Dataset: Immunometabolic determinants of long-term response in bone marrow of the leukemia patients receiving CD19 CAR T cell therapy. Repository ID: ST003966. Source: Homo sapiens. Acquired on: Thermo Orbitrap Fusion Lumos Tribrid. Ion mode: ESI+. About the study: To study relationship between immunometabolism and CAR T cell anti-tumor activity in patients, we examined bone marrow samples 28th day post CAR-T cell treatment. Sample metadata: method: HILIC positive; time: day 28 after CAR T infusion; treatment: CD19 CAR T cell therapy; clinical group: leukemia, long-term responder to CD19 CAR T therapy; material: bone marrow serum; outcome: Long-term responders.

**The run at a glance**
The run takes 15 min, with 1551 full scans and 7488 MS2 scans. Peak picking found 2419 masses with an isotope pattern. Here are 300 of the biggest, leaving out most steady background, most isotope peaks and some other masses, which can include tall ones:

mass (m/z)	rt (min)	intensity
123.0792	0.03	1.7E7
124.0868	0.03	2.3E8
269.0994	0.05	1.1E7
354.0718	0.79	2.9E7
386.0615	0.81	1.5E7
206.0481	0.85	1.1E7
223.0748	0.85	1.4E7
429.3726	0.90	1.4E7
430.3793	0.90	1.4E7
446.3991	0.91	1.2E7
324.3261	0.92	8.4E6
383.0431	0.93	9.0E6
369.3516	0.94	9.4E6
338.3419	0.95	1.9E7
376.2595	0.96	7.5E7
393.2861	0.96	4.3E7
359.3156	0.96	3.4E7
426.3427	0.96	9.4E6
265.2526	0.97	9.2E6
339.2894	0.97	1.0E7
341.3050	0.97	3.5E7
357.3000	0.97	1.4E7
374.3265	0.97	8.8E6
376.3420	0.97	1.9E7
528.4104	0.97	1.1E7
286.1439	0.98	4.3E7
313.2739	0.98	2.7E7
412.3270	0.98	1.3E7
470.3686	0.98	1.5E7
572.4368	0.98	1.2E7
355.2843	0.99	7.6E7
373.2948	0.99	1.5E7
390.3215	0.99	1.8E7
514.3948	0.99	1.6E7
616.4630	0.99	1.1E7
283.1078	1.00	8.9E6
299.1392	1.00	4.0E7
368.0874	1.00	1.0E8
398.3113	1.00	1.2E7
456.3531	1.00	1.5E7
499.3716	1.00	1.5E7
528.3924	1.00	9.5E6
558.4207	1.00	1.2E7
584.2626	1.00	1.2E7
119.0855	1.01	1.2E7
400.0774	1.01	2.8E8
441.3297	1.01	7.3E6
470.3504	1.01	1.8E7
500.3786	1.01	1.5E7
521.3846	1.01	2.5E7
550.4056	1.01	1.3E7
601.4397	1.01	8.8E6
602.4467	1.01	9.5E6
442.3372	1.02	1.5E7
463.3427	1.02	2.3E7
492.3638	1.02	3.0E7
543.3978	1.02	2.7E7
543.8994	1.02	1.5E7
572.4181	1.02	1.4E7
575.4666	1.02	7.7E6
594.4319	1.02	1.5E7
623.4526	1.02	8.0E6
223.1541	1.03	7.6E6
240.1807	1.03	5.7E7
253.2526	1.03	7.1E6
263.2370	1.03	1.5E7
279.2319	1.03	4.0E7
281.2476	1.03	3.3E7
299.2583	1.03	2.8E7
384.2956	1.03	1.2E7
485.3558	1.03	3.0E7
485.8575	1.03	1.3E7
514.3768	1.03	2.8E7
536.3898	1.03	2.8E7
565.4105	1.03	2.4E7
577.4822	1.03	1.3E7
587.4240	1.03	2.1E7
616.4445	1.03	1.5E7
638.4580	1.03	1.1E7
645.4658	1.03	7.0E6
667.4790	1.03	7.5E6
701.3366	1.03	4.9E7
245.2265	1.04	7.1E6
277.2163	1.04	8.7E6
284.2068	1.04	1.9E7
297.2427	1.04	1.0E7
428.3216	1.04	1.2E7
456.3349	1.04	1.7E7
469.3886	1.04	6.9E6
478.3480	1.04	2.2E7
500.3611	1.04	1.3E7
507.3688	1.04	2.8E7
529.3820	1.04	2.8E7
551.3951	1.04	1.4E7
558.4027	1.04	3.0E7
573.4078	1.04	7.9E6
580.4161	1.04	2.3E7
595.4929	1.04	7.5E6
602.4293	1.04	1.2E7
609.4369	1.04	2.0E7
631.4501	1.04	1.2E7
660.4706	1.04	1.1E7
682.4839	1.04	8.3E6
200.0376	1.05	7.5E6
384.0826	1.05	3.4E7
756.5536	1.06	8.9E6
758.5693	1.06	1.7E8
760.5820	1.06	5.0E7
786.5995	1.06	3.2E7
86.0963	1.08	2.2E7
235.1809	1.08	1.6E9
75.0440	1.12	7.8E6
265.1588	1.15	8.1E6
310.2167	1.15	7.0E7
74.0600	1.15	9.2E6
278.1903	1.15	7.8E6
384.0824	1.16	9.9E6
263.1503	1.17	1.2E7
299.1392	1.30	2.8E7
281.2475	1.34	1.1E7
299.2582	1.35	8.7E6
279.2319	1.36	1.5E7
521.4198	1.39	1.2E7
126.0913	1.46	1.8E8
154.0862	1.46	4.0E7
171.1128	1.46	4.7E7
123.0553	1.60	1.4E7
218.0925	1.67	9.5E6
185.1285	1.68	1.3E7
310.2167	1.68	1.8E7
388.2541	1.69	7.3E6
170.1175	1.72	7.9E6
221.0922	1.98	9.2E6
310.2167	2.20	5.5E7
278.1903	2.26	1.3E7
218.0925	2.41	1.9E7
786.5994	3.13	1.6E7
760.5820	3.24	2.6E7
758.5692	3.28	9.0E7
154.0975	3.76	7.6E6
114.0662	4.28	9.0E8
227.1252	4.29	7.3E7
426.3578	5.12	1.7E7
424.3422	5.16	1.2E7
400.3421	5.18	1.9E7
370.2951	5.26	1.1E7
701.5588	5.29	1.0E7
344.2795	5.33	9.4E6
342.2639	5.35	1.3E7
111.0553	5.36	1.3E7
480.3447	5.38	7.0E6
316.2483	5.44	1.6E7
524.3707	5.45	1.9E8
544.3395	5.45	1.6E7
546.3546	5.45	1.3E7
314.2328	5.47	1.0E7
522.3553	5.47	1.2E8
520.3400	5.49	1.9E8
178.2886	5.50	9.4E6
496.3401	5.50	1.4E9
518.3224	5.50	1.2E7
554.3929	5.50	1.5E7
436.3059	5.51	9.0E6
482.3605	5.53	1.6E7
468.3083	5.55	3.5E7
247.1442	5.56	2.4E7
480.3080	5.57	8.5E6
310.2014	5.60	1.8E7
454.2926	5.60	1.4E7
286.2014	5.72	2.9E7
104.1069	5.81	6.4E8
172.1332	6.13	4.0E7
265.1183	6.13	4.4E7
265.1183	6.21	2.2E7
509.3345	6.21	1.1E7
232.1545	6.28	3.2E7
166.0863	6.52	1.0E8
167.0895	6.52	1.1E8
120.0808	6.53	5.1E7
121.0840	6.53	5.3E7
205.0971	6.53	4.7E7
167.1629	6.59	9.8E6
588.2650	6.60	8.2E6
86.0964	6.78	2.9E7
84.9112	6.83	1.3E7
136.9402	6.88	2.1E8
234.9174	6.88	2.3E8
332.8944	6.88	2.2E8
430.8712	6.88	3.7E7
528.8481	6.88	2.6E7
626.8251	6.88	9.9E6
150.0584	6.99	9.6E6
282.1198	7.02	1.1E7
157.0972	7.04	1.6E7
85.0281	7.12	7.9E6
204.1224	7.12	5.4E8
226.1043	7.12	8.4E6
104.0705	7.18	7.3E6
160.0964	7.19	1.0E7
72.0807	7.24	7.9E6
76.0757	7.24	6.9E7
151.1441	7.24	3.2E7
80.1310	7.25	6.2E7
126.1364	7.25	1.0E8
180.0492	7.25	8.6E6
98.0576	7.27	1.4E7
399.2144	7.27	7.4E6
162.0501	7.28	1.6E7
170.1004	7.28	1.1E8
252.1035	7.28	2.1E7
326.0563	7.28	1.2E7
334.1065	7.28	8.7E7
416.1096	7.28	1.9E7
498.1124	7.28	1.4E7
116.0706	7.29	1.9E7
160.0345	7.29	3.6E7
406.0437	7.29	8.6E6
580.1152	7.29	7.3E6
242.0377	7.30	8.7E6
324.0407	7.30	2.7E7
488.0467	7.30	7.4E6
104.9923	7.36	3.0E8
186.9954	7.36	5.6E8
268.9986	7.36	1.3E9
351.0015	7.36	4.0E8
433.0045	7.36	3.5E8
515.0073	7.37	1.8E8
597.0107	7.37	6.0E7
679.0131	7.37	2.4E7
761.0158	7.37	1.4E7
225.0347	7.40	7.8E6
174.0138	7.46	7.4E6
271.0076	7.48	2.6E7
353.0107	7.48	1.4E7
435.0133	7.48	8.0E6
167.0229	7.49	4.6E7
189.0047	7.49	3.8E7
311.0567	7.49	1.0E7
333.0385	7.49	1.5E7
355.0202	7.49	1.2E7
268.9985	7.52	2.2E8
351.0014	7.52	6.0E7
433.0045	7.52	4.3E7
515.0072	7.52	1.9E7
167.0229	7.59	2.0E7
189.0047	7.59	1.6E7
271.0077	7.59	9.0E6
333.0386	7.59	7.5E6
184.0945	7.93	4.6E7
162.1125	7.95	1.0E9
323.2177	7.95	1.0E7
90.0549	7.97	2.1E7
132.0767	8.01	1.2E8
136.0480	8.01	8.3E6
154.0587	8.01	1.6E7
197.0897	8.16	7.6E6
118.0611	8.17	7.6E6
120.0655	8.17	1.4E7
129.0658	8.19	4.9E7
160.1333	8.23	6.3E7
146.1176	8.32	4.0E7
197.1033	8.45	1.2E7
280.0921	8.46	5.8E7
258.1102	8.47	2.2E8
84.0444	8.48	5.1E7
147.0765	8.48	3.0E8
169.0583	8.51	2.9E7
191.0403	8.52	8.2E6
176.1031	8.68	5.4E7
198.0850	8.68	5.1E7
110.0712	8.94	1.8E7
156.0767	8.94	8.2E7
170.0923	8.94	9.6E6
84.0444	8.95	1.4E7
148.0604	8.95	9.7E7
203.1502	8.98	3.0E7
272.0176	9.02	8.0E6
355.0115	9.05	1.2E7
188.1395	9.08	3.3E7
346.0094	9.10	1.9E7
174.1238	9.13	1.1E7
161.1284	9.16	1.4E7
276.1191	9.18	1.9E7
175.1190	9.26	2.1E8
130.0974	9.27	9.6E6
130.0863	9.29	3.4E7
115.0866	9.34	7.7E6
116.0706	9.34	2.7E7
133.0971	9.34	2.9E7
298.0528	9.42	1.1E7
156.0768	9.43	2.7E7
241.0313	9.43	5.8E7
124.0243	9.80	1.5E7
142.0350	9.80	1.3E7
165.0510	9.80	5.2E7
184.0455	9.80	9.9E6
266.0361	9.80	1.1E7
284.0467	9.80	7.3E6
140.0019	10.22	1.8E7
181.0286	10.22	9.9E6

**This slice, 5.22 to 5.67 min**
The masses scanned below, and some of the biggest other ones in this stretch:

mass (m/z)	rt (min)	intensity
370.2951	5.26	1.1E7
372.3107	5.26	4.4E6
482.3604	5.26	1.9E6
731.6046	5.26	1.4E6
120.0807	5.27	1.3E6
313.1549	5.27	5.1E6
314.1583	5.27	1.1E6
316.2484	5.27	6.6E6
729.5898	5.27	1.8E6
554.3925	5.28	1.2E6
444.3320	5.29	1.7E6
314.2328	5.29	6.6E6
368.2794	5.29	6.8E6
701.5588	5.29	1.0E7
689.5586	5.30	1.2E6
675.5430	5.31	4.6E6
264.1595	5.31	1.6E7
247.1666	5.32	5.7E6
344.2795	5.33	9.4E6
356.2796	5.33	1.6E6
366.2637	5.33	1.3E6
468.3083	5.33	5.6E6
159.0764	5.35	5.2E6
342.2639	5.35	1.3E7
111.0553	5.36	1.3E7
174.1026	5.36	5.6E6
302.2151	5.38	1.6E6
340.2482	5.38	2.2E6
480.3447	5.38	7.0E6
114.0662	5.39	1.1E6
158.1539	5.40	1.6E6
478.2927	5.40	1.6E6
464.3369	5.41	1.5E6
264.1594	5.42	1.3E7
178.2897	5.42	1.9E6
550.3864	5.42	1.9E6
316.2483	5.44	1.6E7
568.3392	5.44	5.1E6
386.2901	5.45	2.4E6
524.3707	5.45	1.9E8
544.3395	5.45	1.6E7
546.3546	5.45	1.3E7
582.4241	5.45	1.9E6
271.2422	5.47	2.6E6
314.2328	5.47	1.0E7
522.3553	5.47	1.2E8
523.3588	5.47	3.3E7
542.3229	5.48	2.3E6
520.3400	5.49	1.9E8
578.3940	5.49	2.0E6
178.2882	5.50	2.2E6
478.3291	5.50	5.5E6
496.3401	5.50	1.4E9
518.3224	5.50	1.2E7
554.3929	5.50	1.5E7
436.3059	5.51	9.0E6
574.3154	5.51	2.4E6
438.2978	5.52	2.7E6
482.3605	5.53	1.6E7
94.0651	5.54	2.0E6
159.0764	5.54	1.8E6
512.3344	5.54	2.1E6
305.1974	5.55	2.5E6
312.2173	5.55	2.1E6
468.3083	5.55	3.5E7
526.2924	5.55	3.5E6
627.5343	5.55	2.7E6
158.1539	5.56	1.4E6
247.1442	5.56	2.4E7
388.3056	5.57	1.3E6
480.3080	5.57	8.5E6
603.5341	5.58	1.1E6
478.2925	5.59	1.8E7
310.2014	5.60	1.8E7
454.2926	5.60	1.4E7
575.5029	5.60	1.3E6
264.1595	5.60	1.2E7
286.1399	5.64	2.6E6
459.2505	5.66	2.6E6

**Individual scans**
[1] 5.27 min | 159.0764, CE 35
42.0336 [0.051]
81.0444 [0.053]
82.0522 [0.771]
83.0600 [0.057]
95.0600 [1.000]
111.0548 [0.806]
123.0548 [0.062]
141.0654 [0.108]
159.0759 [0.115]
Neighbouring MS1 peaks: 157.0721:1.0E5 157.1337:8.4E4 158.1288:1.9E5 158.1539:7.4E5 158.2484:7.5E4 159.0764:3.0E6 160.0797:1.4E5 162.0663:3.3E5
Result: [M+H]+ of C6H10N2O3; best candidate, uncertain: 1-(1H-imidazol-4-yl)propane-1,2,3-triol, OCC(O)C(O)c1c[nH]cn1. Confidence 0.67. Likely class: Azoles.
Ranked candidates for C6H10N2O3 [M+H]+:
- 1-(1H-imidazol-4-yl)propane-1,2,3-triol, OCC(O)C(O)c1c[nH]cn1: 0.67
- 1-(1H-imidazol-2-yl)propane-1,2,3-triol, OCC(O)C(O)c1ncc[nH]1: 0.03
- not listed: 0.30
Peak assignments:
- m/z 42.0336 C2H4N+ (C4H7NO3 lost)
- m/z 81.0444 C4H5N2+ (C2H6O3 lost)
- m/z 83.0600 C4H7N2+ (C2H4O3 lost)
- m/z 95.0600 C5H7N2+ (CH2O2 + H2O lost)
- m/z 111.0548 C5H7N2O+ (CH4O2 lost)
- m/z 123.0548 C6H7N2O+ (2 H2O lost)
- m/z 141.0654 C6H9N2O2+ (H2O lost)
- m/z 159.0759 C6H11N2O3+ precursor

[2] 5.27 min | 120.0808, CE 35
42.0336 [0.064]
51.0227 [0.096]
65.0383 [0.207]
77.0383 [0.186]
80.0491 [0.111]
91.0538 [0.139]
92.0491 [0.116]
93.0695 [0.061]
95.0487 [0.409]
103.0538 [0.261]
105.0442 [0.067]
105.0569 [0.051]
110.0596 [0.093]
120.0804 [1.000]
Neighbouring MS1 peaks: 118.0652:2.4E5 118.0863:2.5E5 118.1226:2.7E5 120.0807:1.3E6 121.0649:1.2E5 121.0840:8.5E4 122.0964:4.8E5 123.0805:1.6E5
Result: Ion formula C8H10N+; adduct and structure open. Confidence 0.98. Likely class: Pyridines and derivatives. This scan alone may not settle the call.
Peak assignments:
- m/z 42.0336 C2H4N+ (C6H6 lost)
- m/z 51.0227 C4H3+ (C4H7N lost)
- m/z 65.0383 C5H5+ (C3H5N lost)
- m/z 77.0383 C6H5+ (C2H5N lost)
- m/z 80.0491 C5H6N+ (C3H4 lost)
- m/z 91.0538 C7H7+ (CH3N lost)
- m/z 92.0491 C6H6N+ (C2H4 lost)
- m/z 93.0695 C7H9+ (HCN lost)
- m/z 103.0538 C8H7+ (NH3 lost)
- m/z 120.0804 C8H10N+ precursor

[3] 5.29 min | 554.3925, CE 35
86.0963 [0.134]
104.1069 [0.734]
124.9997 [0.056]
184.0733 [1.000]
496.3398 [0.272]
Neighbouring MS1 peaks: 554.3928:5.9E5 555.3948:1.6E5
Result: C26H57N3O7P+; most likely C26H53N2O7P as [M+NH4]+. No structure assigned. Confidence 0.72.
Peak assignments:
- m/z 86.0963 C5H12N+
- m/z 104.1069 C5H14NO+
- m/z 124.9997 C2H6O4P+
- m/z 184.0733 C5H15NO4P+

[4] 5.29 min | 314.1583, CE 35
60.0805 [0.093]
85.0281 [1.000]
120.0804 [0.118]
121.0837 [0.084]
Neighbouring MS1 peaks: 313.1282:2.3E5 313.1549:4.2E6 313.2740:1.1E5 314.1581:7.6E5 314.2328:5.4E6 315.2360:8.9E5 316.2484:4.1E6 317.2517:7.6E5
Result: Likely Phe-Phe, NC(Cc1ccccc1)C(=O)NC(Cc1ccccc1)C(=O)O or a close isomer (C18H20N2O3, [M+H]+). Confidence 0.89. Likely class: Carboxylic acids and derivatives. What was isolated is the M+1 isotope of that ion. The spectrum may be mixed.

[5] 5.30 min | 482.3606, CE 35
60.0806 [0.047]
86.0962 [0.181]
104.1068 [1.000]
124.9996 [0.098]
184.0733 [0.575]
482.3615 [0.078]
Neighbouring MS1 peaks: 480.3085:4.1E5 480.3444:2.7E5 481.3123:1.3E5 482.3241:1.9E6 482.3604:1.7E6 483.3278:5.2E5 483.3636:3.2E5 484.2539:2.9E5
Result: Probably LPC O-16:0, C24H52NO6P, as [M+H]+. Confidence 0.83. The spectrum may be mixed.
Peak assignments:
- m/z 60.0806 C3H10N+
- m/z 86.0962 C5H12N+
- m/z 104.1068 C5H14NO+
- m/z 124.9996 C2H6O4P+
- m/z 184.0733 C5H15NO4P+
- m/z 482.3615 C24H53NO6P+ precursor

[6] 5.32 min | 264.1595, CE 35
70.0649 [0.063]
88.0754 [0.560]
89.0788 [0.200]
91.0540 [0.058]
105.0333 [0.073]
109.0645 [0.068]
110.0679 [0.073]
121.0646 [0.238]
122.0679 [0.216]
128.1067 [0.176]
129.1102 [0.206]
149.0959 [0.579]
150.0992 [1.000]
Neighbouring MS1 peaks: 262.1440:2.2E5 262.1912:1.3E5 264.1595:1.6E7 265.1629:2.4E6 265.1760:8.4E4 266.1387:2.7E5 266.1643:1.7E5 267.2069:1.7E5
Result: C15H22NO3+; most likely C15H21NO3 as [M+H]+. No structure assigned. Much of the strong signal is not assigned to this ion.

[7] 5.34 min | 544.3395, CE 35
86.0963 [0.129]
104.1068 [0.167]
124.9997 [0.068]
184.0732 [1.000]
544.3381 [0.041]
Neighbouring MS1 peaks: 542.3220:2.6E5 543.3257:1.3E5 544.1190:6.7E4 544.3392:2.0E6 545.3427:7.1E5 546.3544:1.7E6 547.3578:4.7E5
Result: Tentative composition C26H52NNaO7P+. Confidence 0.86. Likely class: Glycerophospholipids. This ion alone may not settle the call.
Peak assignments:
- m/z 86.0963 C5H12N+
- m/z 104.1068 C5H14NO+
- m/z 544.3381 C26H52NNaO7P+ precursor

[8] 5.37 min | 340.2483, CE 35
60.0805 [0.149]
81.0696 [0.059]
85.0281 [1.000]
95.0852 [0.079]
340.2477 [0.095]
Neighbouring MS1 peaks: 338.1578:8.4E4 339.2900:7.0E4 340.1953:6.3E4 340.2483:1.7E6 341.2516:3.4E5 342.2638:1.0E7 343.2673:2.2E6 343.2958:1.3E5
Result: Probably CAR 12:2, C19H33NO4, as [M+H]+. Confidence 0.80.
Peak assignments:
- m/z 60.0805 C3H10N+
- m/z 81.0696 C6H9+
- m/z 85.0281 C4H5O2+
- m/z 95.0852 C7H11+
- m/z 340.2477 C19H34NO4+ precursor

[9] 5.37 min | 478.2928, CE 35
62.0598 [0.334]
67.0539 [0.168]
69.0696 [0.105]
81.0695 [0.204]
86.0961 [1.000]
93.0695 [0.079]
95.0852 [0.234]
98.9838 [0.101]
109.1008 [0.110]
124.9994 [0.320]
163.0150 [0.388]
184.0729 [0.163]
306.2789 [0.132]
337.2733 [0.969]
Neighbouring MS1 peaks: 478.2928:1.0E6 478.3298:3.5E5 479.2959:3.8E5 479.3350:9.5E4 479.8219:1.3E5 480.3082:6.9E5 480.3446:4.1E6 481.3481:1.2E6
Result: Tentative composition C23H45NO7P+. Confidence 0.77. Likely class: Glycerophospholipids.
Peak assignments:
- m/z 62.0598 C2H8NO+
- m/z 67.0539 C5H7+
- m/z 69.0696 C5H9+
- m/z 81.0695 C6H9+
- m/z 86.0961 C5H12N+
- m/z 93.0695 C7H9+
- m/z 95.0852 C7H11+
- m/z 98.9838 H4O4P+
- m/z 109.1008 C8H13+
- m/z 124.9994 C2H6O4P+
- m/z 163.0150 C5H8O4P+
- m/z 184.0729 C5H15NO4P+
- m/z 306.2789 C20H36NO+ (C3H9O6P lost)
- m/z 337.2733 C21H37O3+ (C2H8NO4P lost)

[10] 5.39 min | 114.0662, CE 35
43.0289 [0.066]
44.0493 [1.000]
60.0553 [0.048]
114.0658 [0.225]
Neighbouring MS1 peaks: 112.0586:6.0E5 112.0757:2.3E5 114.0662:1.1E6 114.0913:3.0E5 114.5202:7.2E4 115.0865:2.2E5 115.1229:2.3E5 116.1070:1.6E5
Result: Tentatively Creatinine, CN1CC(=O)NC1=N or a related isomer (C4H7N3O, [M+H]+). Confidence 0.70.
Ranked candidates for C4H7N3O [M+H]+:
- Creatinine, CN1CC(=O)NC1=N: 0.50
- not listed: 0.50
Peak assignments:
- m/z 44.0493 C2H6N+ (C2H2N2O lost)
- m/z 114.0658 C4H8N3O+ precursor

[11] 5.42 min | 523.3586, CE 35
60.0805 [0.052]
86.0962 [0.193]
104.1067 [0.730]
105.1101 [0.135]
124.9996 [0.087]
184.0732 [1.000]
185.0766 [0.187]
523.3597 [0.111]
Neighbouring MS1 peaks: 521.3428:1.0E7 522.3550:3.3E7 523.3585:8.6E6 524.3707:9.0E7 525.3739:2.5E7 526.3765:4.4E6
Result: Ion formula C26H53NO7P+; adduct and structure open. Confidence 0.98. Likely class: Glycerophospholipids. What was isolated is the M+1 isotope of that ion.

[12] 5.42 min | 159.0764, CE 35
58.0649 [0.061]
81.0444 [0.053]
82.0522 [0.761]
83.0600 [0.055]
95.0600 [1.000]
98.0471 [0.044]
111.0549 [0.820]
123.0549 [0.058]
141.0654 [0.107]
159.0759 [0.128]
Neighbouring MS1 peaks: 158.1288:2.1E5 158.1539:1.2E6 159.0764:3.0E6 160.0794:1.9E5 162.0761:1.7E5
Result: [M+H]+ of C6H10N2O3; best candidate, uncertain: 1-(1H-imidazol-4-yl)propane-1,2,3-triol, OCC(O)C(O)c1c[nH]cn1. Confidence 0.67. Likely class: Azoles.
Ranked candidates for C6H10N2O3 [M+H]+:
- 1-(1H-imidazol-4-yl)propane-1,2,3-triol, OCC(O)C(O)c1c[nH]cn1: 0.67
- 1-(1H-imidazol-2-yl)propane-1,2,3-triol, OCC(O)C(O)c1ncc[nH]1: 0.03
- not listed: 0.30
Peak assignments:
- m/z 58.0649 C3H8N+ (C3H3NO3 lost)
- m/z 81.0444 C4H5N2+ (C2H6O3 lost)
- m/z 83.0600 C4H7N2+ (C2H4O3 lost)
- m/z 95.0600 C5H7N2+ (CH2O2 + H2O lost)
- m/z 111.0549 C5H7N2O+ (CH4O2 lost)
- m/z 123.0549 C6H7N2O+ (2 H2O lost)
- m/z 141.0654 C6H9N2O2+ (H2O lost)
- m/z 159.0759 C6H11N2O3+ precursor

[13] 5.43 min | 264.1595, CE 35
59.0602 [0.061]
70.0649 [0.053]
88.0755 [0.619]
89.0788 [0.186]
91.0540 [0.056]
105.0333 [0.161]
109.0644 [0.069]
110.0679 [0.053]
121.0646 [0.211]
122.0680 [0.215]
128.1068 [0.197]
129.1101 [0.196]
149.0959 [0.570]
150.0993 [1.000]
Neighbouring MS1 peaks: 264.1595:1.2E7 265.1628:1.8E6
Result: C15H22NO3+; most likely C15H21NO3 as [M+H]+. No structure assigned. Confidence 0.96.
Ranked candidates for C15H21NO3 [M+H]+:
- 1-(4-methoxyphenyl)-2-methyl-2-morpholin-4-ylpropan-1-one, COc1ccc(C(=O)C(C)(C)N2CCOCC2)cc1: 0.27
- 1-(3-methoxyphenyl)-2-methyl-2-morpholin-4-ylpropan-1-one, COc1cccc(C(=O)C(C)(C)N2CCOCC2)c1: 0.05
- 2-(4-methoxyphenyl)-2-methyl-1-morpholin-4-ylpropan-1-one, COc1ccc(C(C)(C)C(=O)N2CCOCC2)cc1: 0.04
- not listed: 0.64
Peak assignments:
- m/z 70.0649 C4H8N+ (C11H14O3 lost)
- m/z 88.0755 C4H10NO+ (C11H12O2 lost)
- m/z 91.0540 C7H7+ (C8H15NO3 lost)
- m/z 105.0333 C7H5O+ (C8H17NO2 lost)
- m/z 109.0644 C7H9O+ (C8H13NO2 lost)
- m/z 121.0646 C8H9O+ (C7H13NO2 lost)
- m/z 128.1068 C7H14NO+ (C8H8O2 lost)
- m/z 149.0959 C10H13O+ (C5H9NO2 lost)

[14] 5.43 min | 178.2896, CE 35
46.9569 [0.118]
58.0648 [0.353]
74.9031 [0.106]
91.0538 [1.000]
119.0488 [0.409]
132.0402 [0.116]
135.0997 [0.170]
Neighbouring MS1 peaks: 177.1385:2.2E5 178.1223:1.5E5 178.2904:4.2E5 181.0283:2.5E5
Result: Formula: undetermined. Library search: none.

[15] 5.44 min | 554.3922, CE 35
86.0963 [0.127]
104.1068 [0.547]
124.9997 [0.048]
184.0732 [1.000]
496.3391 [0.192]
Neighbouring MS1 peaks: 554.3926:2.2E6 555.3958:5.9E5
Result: C26H57N3O7P+; most likely C26H53N2O7P as [M+NH4]+. No structure assigned. Confidence 0.72.
Peak assignments:
- m/z 86.0963 C5H12N+
- m/z 104.1068 C5H14NO+
- m/z 124.9997 C2H6O4P+
- m/z 184.0732 C5H15NO4P+
- m/z 496.3391 C24H51NO7P+ (C2H6N2 lost)

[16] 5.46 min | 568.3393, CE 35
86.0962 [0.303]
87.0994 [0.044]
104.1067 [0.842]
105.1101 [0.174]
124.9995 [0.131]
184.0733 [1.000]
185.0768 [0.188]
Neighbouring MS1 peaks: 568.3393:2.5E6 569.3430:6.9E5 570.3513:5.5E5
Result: C30H51NO7P+; most likely C30H50NO7P as [M+H]+. No structure assigned. Confidence 0.85. Likely class: Glycerophospholipids.
Peak assignments:
- m/z 86.0962 C5H12N+
- m/z 104.1067 C5H14NO+
- m/z 124.9995 C2H6O4P+
- m/z 184.0733 C5H15NO4P+

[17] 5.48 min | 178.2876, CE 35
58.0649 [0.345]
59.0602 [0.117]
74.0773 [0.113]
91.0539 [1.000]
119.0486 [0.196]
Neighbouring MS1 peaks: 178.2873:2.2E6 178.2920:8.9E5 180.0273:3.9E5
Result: Formula: undetermined. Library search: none.

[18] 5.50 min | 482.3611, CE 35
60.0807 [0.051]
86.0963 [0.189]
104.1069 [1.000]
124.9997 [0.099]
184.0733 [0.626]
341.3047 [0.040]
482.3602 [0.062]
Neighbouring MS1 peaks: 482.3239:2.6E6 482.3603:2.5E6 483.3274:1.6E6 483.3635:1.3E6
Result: Probably LPC O-16:0, C24H52NO6P, as [M+H]+. Confidence 0.83. The spectrum may be mixed.
Peak assignments:
- m/z 60.0807 C3H10N+
- m/z 86.0963 C5H12N+
- m/z 104.1069 C5H14NO+
- m/z 124.9997 C2H6O4P+
- m/z 184.0733 C5H15NO4P+
- m/z 341.3047 C21H41O3+
- m/z 482.3602 C24H53NO6P+ precursor

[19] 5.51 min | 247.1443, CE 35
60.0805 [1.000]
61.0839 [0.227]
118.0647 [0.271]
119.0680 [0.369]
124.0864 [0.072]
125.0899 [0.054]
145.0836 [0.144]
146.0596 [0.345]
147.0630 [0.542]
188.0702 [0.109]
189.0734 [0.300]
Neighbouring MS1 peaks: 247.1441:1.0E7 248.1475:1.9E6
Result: [M]+ of C14H19N2O2; best candidate, uncertain: Hypaphorine, C[N+](C)(C)C(Cc1c[nH]c2ccccc12)C(=O)O. Confidence 0.60. Likely class: Carboxylic acids and derivatives.
Ranked candidates for C14H19N2O2 [M]+:
- Hypaphorine, C[N+](C)(C)C(Cc1c[nH]c2ccccc12)C(=O)O: 0.60
- not listed: 0.40
Peak assignments:
- m/z 60.0805 C3H10N+ (C11H9NO2 lost)
- m/z 118.0647 C8H8N+ (C6H11NO2 lost)
- m/z 146.0596 C9H8NO+ (C5H11NO lost)
- m/z 188.0702 C11H10NO2+ (C3H9N lost)

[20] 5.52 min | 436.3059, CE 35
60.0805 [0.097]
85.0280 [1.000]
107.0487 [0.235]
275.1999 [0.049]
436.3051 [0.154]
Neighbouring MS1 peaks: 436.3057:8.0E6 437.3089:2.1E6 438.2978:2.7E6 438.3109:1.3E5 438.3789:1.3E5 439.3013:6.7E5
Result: Lipid: CAR 18:4;O (C25H41NO5, [M+H]+).
Peak assignments:
- m/z 60.0805 C3H10N+
- m/z 85.0280 C4H5O2+
- m/z 107.0487 C7H7O+
- m/z 275.1999 C18H27O2+ (C7H15NO3 lost)
- m/z 436.3051 C25H42NO5+ precursor

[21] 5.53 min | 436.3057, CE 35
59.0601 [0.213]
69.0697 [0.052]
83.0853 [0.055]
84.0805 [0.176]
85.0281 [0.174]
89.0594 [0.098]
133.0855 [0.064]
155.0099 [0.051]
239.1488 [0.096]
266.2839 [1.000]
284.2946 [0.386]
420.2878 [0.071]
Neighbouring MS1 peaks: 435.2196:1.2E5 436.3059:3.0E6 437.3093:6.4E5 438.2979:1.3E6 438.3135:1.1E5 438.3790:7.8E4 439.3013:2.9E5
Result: C25H42NO5+; most likely C25H41NO5 as [M+H]+. No structure assigned. Confidence 0.84. Likely class: Fatty Acyls. This scan alone may not settle the call.
Ranked candidates for C25H41NO5 [M+H]+:
- C[N+](C)(C)CC(CC(=O)[O-])OC(=O)CCCCCCCCCCCc1cccc(O)c1 (in silico): 0.13
- C[N+](C)(C)CC(CC(=O)[O-])OC(=O)CCCCCCCCCCCc1ccc(O)cc1 (in silico): 0.04
- not listed: 0.83
Peak assignments:
- m/z 69.0697 C5H9+
- m/z 83.0853 C6H11+
- m/z 84.0805 C5H10N+
- m/z 85.0281 C4H5O2+
- m/z 266.2839 C18H36N+ (C7H6O5 lost)
- m/z 284.2946 C18H38NO+ (C7H4O4 lost)

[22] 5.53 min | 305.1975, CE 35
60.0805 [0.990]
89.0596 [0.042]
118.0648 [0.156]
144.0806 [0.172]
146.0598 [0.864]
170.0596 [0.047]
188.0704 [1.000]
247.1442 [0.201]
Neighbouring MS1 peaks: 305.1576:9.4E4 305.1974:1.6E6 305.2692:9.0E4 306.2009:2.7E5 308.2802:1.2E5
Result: Candidate ion formulas, none certain: C16H25N4O2+ 0.83. If right, neutral C16H24N4O2, [M+H]+. Under C16H25N4O2+: assigned ions: 247.1442 C14H19N2O2+, 188.0704 C11H10NO2+, 146.0598 C9H8NO+, 144.0806 C10H10N+, 118.0648 C8H8N+, 60.0805 C3H10N+. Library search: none.

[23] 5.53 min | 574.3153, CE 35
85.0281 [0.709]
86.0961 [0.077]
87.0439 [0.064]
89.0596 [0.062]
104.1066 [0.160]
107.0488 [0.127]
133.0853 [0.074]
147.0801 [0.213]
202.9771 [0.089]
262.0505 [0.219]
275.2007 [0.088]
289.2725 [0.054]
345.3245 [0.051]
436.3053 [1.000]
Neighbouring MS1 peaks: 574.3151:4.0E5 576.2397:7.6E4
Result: Fragments with one fitting formula: 133.0853 C6H13O3+, 107.0488 C7H7O+, 104.1066 C5H14NO+, 89.0596 C4H9O2+, 87.0439 C4H7O2+, 86.0961 C5H12N+, 85.0281 C4H5O2+. Formula: undetermined. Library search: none.

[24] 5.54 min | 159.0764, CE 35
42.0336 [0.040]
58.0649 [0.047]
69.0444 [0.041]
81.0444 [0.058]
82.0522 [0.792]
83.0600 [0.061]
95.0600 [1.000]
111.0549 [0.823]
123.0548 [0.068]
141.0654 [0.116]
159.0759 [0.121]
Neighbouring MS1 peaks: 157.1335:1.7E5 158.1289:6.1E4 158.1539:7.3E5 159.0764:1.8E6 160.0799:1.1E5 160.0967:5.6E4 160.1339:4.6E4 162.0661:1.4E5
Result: [M+H]+ of C6H10N2O3; best candidate, uncertain: 1-(1H-imidazol-4-yl)propane-1,2,3-triol, OCC(O)C(O)c1c[nH]cn1. Confidence 0.67. Likely class: Azoles.
Ranked candidates for C6H10N2O3 [M+H]+:
- 1-(1H-imidazol-4-yl)propane-1,2,3-triol, OCC(O)C(O)c1c[nH]cn1: 0.67
- 1-(1H-imidazol-2-yl)propane-1,2,3-triol, OCC(O)C(O)c1ncc[nH]1: 0.03
- not listed: 0.30
Peak assignments:
- m/z 42.0336 C2H4N+ (C4H7NO3 lost)
- m/z 58.0649 C3H8N+ (C3H3NO3 lost)
- m/z 69.0444 C3H5N2+ (C3H6O3 lost)
- m/z 81.0444 C4H5N2+ (C2H6O3 lost)
- m/z 83.0600 C4H7N2+ (C2H4O3 lost)
- m/z 95.0600 C5H7N2+ (CH2O2 + H2O lost)
- m/z 111.0549 C5H7N2O+ (CH4O2 lost)
- m/z 123.0548 C6H7N2O+ (2 H2O lost)
- m/z 141.0654 C6H9N2O2+ (H2O lost)
- m/z 159.0759 C6H11N2O3+ precursor

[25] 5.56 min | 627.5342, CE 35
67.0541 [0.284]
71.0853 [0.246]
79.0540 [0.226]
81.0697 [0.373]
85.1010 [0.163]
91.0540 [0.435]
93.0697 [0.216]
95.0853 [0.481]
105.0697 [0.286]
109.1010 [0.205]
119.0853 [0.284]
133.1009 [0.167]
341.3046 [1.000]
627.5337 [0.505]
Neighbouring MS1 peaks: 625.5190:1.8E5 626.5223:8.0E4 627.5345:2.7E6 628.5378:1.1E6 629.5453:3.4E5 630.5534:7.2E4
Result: Tentative composition C41H71O4+. Confidence 0.51.
Peak assignments:
- m/z 67.0541 C5H7+
- m/z 71.0853 C5H11+
- m/z 79.0540 C6H7+
- m/z 81.0697 C6H9+
- m/z 85.1010 C6H13+
- m/z 91.0540 C7H7+
- m/z 93.0697 C7H9+
- m/z 95.0853 C7H11+
- m/z 105.0697 C8H9+
- m/z 109.1010 C8H13+
- m/z 119.0853 C9H11+
- m/z 133.1009 C10H13+
- m/z 341.3046 C21H41O3+
- m/z 627.5337 C41H71O4+ precursor

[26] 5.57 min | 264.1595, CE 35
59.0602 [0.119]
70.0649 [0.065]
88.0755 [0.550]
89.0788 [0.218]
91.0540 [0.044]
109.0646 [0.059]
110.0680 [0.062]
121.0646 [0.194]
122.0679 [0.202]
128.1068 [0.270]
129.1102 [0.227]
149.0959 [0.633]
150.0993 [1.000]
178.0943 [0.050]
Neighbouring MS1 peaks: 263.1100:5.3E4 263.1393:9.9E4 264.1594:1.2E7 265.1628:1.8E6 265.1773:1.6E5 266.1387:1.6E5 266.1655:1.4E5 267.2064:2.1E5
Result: C15H22NO3+; most likely C15H21NO3 as [M+H]+. No structure assigned. Much of the strong signal is not assigned to this ion.

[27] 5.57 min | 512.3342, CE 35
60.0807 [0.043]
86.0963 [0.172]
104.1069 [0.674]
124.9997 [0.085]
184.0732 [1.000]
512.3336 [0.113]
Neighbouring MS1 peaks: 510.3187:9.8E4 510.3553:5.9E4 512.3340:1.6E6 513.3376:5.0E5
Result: A weak lead: LPC 16:0;O, C24H50NO8P, [M+H]+. Confidence 0.99.
Peak assignments:
- m/z 60.0807 C3H10N+
- m/z 86.0963 C5H12N+
- m/z 104.1069 C5H14NO+
- m/z 124.9997 C2H6O4P+
- m/z 184.0732 C5H15NO4P+
- m/z 512.3336 C24H51NO8P+ precursor

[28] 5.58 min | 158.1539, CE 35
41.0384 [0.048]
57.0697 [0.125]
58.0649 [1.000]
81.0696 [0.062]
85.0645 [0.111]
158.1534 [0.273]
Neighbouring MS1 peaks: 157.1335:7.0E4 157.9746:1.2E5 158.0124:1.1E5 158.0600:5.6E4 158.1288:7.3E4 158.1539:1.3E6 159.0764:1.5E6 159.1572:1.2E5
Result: Likely 2,2,6,6-Tetramethyl-4-piperidinol, CC1(C)CC(O)CC(C)(C)N1 (C9H19NO, [M+H]+). Confidence 0.74.
Ranked candidates for C9H19NO [M+H]+:
- 2,2,6,6-Tetramethyl-4-piperidinol, CC1(C)CC(O)CC(C)(C)N1: 0.74
- not listed: 0.26
Peak assignments:
- m/z 41.0384 C3H5+ (C6H15NO lost)
- m/z 57.0697 C4H9+ (C5H11NO lost)
- m/z 58.0649 C3H8N+ (C6H12O lost)
- m/z 81.0696 C6H9+
- m/z 85.0645 C5H9O+ (C4H11N lost)
- m/z 158.1534 C9H20NO+ precursor

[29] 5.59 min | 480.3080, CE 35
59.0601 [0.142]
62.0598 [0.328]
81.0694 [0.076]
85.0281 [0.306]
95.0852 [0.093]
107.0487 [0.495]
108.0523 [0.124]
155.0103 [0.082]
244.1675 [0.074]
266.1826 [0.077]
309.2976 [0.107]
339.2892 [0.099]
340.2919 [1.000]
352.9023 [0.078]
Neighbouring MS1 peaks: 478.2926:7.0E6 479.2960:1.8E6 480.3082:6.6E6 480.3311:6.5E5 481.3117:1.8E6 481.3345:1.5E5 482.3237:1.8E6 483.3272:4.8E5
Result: Ion formula C23H47NO7P+; adduct and structure open. This scan alone may not settle the call.

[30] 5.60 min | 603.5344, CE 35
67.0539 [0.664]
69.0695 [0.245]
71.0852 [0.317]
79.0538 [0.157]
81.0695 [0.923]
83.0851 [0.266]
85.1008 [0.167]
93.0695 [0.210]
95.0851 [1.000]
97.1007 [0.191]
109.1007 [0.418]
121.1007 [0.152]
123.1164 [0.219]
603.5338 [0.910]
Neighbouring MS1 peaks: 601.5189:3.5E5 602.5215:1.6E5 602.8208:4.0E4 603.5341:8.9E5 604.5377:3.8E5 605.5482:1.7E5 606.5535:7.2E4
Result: C39H71O4+; most likely C39H72O5 as [M+H-H2O]+. No structure assigned. Confidence 0.78.
Peak assignments:
- m/z 67.0539 C5H7+
- m/z 69.0695 C5H9+
- m/z 71.0852 C5H11+
- m/z 79.0538 C6H7+
- m/z 81.0695 C6H9+
- m/z 83.0851 C6H11+
- m/z 85.1008 C6H13+
- m/z 93.0695 C7H9+
- m/z 95.0851 C7H11+
- m/z 97.1007 C7H13+
- m/z 109.1007 C8H13+
- m/z 121.1007 C9H13+
- m/z 123.1164 C9H15+
- m/z 603.5338 C39H71O4+ precursor

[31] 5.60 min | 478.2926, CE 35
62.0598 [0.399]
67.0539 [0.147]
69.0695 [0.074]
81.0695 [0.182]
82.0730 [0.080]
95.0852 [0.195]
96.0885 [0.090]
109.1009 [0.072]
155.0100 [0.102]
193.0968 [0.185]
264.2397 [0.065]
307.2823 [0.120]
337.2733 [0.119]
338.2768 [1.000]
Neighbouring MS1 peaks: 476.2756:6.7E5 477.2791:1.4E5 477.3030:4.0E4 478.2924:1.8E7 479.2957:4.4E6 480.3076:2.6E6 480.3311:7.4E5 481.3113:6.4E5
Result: Ion formula C23H45NO7P+; adduct and structure open.

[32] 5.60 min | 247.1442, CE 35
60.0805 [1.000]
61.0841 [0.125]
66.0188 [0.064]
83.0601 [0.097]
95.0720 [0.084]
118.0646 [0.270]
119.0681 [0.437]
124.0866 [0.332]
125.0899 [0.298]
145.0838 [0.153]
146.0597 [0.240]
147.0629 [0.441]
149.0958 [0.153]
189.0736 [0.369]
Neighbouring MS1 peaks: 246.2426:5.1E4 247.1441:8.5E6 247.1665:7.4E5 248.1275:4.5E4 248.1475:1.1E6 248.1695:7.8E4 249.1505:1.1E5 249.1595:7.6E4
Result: [M]+ of C14H19N2O2; best candidate, uncertain: Hypaphorine, C[N+](C)(C)C(Cc1c[nH]c2ccccc12)C(=O)O. Much of the strong signal is not assigned to this ion.

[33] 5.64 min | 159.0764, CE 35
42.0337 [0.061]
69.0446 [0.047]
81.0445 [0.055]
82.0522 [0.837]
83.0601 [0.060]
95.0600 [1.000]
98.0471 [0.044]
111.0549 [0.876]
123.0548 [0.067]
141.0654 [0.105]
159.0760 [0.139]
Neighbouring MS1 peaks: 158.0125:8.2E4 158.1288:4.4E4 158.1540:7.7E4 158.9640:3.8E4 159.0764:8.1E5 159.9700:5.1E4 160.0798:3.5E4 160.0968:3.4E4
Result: [M+H]+ of C6H10N2O3; best candidate, uncertain: 1-(1H-imidazol-4-yl)propane-1,2,3-triol, OCC(O)C(O)c1c[nH]cn1. Confidence 0.67. Likely class: Azoles.
Ranked candidates for C6H10N2O3 [M+H]+:
- 1-(1H-imidazol-4-yl)propane-1,2,3-triol, OCC(O)C(O)c1c[nH]cn1: 0.67
- 1-(1H-imidazol-2-yl)propane-1,2,3-triol, OCC(O)C(O)c1ncc[nH]1: 0.03
- not listed: 0.30
Peak assignments:
- m/z 42.0337 C2H4N+ (C4H7NO3 lost)
- m/z 69.0446 C3H5N2+ (C3H6O3 lost)
- m/z 81.0445 C4H5N2+ (C2H6O3 lost)
- m/z 83.0601 C4H7N2+ (C2H4O3 lost)
- m/z 95.0600 C5H7N2+ (CH2O2 + H2O lost)
- m/z 111.0549 C5H7N2O+ (CH4O2 lost)
- m/z 123.0548 C6H7N2O+ (2 H2O lost)
- m/z 141.0654 C6H9N2O2+ (H2O lost)
- m/z 159.0760 C6H11N2O3+ precursor

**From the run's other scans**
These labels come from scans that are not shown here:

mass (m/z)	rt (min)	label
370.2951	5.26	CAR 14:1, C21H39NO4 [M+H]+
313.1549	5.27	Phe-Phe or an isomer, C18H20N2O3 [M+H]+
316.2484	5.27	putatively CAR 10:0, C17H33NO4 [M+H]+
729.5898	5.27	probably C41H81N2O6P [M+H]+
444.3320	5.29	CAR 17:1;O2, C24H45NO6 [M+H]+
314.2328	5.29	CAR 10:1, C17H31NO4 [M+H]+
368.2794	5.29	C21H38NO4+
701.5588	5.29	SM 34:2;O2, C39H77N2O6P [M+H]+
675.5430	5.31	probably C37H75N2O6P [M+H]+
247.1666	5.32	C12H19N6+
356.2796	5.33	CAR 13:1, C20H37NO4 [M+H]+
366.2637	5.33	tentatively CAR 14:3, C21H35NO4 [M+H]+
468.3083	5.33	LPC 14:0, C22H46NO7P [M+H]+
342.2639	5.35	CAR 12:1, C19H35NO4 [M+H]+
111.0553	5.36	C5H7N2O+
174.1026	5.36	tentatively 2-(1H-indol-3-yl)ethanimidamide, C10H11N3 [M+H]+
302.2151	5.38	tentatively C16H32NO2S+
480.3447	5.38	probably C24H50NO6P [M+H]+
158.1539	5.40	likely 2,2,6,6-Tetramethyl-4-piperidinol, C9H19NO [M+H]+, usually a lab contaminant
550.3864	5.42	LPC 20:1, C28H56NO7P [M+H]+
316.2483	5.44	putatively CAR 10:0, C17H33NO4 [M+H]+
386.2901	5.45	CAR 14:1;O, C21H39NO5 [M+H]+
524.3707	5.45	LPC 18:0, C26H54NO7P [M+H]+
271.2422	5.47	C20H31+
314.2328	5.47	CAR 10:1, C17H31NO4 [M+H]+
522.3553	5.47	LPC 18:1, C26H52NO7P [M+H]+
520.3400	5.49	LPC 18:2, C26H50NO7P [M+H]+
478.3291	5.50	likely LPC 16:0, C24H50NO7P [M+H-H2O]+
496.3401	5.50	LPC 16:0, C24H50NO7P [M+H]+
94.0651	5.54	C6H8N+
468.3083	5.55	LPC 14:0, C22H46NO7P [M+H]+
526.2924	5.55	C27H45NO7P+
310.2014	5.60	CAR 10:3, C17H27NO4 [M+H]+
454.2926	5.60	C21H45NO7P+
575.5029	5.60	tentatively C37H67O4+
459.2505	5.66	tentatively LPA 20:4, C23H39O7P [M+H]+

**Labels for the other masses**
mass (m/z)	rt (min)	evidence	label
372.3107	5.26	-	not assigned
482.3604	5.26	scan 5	likely LPC O-16:0, C24H52NO6P [M+H]+ (the spectrum may be mixed)
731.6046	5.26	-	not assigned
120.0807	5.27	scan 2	probably C8H10N+
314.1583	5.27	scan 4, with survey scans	probably an isotope peak of 313.1549
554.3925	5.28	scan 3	probably C26H53N2O7P [M+NH4]+
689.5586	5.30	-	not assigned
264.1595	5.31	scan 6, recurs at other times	probably C15H21NO3 [M+H]+ (the spectrum may be mixed) (perhaps background, or a peak's tail)
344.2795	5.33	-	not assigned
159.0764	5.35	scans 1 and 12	tentatively 1-(1H-imidazol-4-yl)propane-1,2,3-triol, C6H10N2O3 [M+H]+
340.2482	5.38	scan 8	likely CAR 12:2, C19H33NO4 [M+H]+
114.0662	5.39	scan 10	tentatively Creatinine or an isomer, C4H7N3O [M+H]+
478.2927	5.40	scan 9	tentatively C23H45NO7P+
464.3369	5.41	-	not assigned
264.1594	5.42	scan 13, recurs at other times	probably C15H21NO3 [M+H]+ (perhaps background, or a peak's tail)
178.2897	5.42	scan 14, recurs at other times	not assigned (perhaps background, or a peak's tail)
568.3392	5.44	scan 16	probably C30H50NO7P [M+H]+
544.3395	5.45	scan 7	tentatively C26H52NNaO7P+
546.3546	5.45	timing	probably [M+Na]+ of the molecule that gives 524.3707 (LPC 18:0)
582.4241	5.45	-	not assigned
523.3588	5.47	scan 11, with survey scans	probably an isotope peak of 522.3553
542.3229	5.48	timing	probably [M+Na]+ of the molecule that gives 520.3400 (LPC 18:2)
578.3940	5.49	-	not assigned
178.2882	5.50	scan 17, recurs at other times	not assigned (perhaps background, or a peak's tail)
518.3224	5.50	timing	probably [M+Na]+ of the molecule that gives 496.3401 (LPC 16:0)
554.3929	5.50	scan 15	probably C26H53N2O7P [M+NH4]+
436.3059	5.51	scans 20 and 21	CAR 18:4;O, C25H41NO5 [M+H]+
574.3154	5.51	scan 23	not assigned
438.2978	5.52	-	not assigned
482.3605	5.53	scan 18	likely LPC O-16:0, C24H52NO6P [M+H]+ (the spectrum may be mixed)
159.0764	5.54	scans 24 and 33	tentatively 1-(1H-imidazol-4-yl)propane-1,2,3-triol, C6H10N2O3 [M+H]+
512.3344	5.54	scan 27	tentatively LPC 16:0;O, C24H50NO8P [M+H]+
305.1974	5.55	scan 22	not assigned
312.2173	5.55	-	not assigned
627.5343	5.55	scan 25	tentatively C41H71O4+
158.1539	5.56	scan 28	likely 2,2,6,6-Tetramethyl-4-piperidinol, C9H19NO [M+H]+, usually a lab contaminant
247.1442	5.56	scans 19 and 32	tentatively Hypaphorine, C14H19N2O2 [M]+
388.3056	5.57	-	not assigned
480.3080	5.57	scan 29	probably C23H47NO7P+
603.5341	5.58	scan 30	probably C39H72O5 [M+H-H2O]+
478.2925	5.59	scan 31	probably C23H45NO7P+
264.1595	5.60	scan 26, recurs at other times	probably C15H21NO3 [M+H]+ (the spectrum may be mixed) (perhaps background, or a peak's tail)
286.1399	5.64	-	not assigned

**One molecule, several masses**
- At 5.45 min, 2 masses probably come from one molecule, LPC 18:0 (C26H54NO7P): 524.3707 [M+H]+ and 546.3546 [M+Na]+.
- At 5.49 min, 2 masses probably come from one molecule, LPC 18:2 (C26H50NO7P): 520.3400 [M+H]+ and 542.3229 [M+Na]+.
- At 5.50 min, 2 masses probably come from one molecule, LPC 16:0 (C24H50NO7P): 496.3401 [M+H]+ and 518.3224 [M+Na]+.